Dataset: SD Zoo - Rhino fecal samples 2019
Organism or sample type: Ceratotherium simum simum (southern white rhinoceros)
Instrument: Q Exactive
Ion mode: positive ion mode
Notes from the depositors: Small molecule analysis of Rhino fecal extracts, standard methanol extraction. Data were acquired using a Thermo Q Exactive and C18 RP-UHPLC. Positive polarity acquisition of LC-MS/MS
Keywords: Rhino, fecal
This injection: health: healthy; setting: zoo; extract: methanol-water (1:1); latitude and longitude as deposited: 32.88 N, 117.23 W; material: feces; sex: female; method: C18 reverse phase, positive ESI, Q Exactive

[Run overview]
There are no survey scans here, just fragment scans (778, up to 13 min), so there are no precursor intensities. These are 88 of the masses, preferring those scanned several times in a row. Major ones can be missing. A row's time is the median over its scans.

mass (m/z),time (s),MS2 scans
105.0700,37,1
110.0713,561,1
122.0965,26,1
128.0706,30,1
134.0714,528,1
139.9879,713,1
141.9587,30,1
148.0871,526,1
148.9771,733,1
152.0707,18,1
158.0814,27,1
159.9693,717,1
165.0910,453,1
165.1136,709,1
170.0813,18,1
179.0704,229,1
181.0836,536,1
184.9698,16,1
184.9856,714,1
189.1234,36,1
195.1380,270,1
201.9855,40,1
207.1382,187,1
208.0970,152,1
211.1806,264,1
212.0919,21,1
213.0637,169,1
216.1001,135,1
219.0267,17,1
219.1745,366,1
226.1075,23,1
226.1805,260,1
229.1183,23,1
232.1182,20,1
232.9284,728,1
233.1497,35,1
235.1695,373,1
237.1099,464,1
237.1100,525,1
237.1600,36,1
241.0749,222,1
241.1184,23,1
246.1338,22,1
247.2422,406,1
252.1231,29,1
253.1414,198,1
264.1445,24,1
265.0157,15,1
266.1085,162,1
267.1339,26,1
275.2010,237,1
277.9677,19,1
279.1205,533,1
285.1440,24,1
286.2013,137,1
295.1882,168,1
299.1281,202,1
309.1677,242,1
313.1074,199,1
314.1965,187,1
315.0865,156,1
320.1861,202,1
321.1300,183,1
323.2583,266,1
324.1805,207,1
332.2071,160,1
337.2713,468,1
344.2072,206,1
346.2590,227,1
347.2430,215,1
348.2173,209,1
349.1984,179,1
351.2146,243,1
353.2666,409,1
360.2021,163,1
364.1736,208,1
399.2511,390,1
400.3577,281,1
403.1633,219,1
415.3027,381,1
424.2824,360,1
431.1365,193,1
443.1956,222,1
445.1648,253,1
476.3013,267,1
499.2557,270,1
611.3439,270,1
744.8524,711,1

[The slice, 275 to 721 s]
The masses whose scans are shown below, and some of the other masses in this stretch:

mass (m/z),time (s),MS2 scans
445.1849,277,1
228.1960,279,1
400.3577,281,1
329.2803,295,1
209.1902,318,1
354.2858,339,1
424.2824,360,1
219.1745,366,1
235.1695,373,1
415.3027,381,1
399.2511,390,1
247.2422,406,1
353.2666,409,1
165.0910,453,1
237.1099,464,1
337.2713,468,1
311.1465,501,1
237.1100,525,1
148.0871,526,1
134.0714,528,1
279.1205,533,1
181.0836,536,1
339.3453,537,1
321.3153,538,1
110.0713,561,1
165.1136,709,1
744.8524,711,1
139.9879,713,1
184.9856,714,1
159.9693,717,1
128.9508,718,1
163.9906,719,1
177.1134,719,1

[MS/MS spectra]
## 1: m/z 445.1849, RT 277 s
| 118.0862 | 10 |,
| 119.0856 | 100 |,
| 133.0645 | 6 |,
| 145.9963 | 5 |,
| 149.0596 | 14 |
Best ion formula, uncertain: C24H29O8+. This scan alone may not settle the call.
Fragment ions: 119.0856 = C9H11+; 133.0645 = C9H9O+; 149.0596 = C9H9O2+

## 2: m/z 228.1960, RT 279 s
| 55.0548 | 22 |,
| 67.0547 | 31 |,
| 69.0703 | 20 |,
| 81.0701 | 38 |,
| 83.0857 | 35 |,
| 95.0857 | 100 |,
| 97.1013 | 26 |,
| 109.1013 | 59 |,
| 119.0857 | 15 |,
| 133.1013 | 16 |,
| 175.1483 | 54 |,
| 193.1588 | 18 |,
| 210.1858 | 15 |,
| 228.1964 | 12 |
Composition C13H26NO2+; not identified further.
Fragment ions: 55.0548 = C4H7+; 67.0547 = C5H7+; 69.0703 = C5H9+; 81.0701 = C6H9+; 83.0857 = C6H11+; 95.0857 = C7H11+; 97.1013 = C7H13+; 109.1013 = C8H13+; 119.0857 = C9H11+; 133.1013 = C10H13+; 175.1483 = C13H19+ (2 H2O + NH3 lost); 193.1588 = C13H21O+ (H2O + NH3 lost); 210.1858 = C13H24NO+ (H2O lost); 228.1964 = C13H26NO2+ (precursor)

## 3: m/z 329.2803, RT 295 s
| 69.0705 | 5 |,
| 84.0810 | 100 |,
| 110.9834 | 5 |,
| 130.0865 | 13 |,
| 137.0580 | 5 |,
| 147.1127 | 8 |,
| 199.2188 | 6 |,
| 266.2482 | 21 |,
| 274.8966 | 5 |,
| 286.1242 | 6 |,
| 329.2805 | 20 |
Tentatively Lauroyl Lysine, CCCCCCCCCCCC(=O)NCCCCC(N)C(=O)O or a related isomer (C18H36N2O3, [M+H]+).
Fragment ions: 69.0705 = C5H9+; 84.0810 = C5H10N+; 130.0865 = C6H12NO2+; 147.1127 = C6H15N2O2+; 266.2482 = C17H32NO+ (CH5NO2 lost); 329.2805 = C18H37N2O3+ (precursor)

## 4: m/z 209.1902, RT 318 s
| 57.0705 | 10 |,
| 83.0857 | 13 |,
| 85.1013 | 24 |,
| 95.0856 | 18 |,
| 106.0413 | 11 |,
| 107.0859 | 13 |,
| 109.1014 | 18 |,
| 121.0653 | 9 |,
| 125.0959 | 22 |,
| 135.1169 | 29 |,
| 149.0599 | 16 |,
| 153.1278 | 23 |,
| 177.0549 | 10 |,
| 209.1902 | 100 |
Composition C14H25O+; not identified further.
Fragment ions: 57.0705 = C4H9+; 83.0857 = C6H11+; 85.1013 = C6H13+; 95.0856 = C7H11+; 107.0859 = C8H11+; 109.1014 = C8H13+; 125.0959 = C8H13O+ (C6H12 lost); 135.1169 = C10H15+ (C4H10O lost); 153.1278 = C10H17O+ (C4H8 lost); 209.1902 = C14H25O+ (precursor)

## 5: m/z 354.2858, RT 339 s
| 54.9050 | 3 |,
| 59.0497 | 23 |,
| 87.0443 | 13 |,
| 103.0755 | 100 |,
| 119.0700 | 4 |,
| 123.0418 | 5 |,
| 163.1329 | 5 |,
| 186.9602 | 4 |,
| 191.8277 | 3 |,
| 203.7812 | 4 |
C17H40NO6+; most likely C17H36O6 as [M+NH4]+. No structure assigned. Likely class: Organooxygen compounds.
Fragment ions: 59.0497 = C3H7O+; 87.0443 = C4H7O2+; 103.0755 = C5H11O2+; 119.0700 = C5H11O3+; 163.1329 = C8H19O3+
Candidates for C17H36O6 [M+NH4]+, with the chance of each: CCCCOCCOCCOCOCCOCCOCCCC, p=0.42; other, p=0.58

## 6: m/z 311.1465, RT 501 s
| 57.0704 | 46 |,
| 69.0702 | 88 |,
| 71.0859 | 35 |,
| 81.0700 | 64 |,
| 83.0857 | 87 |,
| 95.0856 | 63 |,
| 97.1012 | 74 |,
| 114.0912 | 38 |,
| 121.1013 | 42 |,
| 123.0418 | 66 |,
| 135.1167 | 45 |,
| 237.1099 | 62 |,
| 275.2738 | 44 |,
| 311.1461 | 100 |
C14H24NaO6+; most likely C14H24O6 as [M+Na]+. No structure assigned.
Fragment ions: 57.0704 = C4H9+; 69.0702 = C5H9+; 71.0859 = C5H11+; 81.0700 = C6H9+; 83.0857 = C6H11+; 95.0856 = C7H11+; 97.1012 = C7H13+; 121.1013 = C9H13+; 123.0418 = C5H8NaO2+; 135.1167 = C10H15+; 237.1099 = C11H18NaO4+ (C3H6O2 lost); 311.1461 = C14H24NaO6+ (precursor)

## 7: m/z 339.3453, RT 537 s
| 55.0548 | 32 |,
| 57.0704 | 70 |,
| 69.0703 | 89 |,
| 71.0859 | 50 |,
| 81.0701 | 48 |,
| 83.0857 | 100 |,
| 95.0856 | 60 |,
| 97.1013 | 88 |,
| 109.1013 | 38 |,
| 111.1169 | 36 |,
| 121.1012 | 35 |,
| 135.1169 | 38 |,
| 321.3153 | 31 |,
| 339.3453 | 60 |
A weak lead: FA 22:1 amide, C22H43NO, [M+H]+. What was isolated is the M+1 isotope of that ion.

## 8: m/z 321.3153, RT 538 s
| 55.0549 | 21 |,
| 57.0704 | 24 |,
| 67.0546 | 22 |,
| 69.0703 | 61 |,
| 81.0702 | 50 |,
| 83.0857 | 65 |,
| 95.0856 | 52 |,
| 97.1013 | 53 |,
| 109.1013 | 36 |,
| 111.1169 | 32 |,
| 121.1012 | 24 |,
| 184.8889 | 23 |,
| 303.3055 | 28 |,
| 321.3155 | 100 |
Composition C22H41O+; not identified further. Likely class: Fatty Acyls.
Fragment ions: 55.0549 = C4H7+; 57.0704 = C4H9+; 67.0546 = C5H7+; 69.0703 = C5H9+; 81.0702 = C6H9+; 83.0857 = C6H11+; 95.0856 = C7H11+; 97.1013 = C7H13+; 109.1013 = C8H13+; 111.1169 = C8H15+; 121.1012 = C9H13+; 303.3055 = C22H39+ (H2O lost); 321.3155 = C22H41O+ (precursor)

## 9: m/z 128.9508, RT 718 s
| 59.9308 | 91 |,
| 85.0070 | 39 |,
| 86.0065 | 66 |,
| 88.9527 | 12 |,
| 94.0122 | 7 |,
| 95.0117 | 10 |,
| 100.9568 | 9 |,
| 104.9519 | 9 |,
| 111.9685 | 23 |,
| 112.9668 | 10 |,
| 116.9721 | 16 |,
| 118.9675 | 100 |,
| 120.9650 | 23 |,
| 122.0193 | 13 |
Likely inorganic or metal-containing ion.

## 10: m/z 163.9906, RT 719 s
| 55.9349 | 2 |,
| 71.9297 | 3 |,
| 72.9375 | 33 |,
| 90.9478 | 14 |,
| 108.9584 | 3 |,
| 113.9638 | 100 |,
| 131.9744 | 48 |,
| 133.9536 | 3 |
Likely inorganic or metal-containing ion.

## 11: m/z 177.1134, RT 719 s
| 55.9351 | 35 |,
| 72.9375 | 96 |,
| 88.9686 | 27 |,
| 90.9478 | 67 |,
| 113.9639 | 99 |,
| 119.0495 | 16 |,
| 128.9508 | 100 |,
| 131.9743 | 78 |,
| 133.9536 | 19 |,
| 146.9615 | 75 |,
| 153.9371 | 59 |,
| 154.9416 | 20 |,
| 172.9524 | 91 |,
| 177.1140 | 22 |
Likely inorganic or metal-containing ion. This scan alone may not settle the call.

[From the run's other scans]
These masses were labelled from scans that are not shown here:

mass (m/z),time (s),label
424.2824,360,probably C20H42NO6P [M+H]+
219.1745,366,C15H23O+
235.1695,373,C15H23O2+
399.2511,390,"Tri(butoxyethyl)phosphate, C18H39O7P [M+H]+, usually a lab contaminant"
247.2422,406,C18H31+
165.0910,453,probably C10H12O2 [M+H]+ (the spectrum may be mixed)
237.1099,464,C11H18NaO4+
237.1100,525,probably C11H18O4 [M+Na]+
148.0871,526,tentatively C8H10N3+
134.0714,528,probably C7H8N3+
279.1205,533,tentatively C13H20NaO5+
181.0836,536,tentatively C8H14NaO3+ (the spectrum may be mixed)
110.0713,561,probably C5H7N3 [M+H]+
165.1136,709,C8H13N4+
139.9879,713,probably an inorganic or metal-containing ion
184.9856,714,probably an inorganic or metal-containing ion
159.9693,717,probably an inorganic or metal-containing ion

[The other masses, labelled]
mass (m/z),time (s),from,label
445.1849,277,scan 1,tentatively C24H29O8+
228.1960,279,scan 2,C13H26NO2+
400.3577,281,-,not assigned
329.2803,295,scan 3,"tentatively Lauroyl Lysine or an isomer, C18H36N2O3 [M+H]+"
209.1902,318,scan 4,C14H25O+
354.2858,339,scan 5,probably C17H36O6 [M+NH4]+
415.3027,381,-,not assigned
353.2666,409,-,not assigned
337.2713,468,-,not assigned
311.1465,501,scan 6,probably C14H24O6 [M+Na]+
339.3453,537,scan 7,perhaps an isotope peak of C22H44NO+
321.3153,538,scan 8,C22H41O+
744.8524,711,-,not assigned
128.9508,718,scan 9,probably an inorganic or metal-containing ion
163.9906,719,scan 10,probably an inorganic or metal-containing ion
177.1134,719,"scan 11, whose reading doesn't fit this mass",not assigned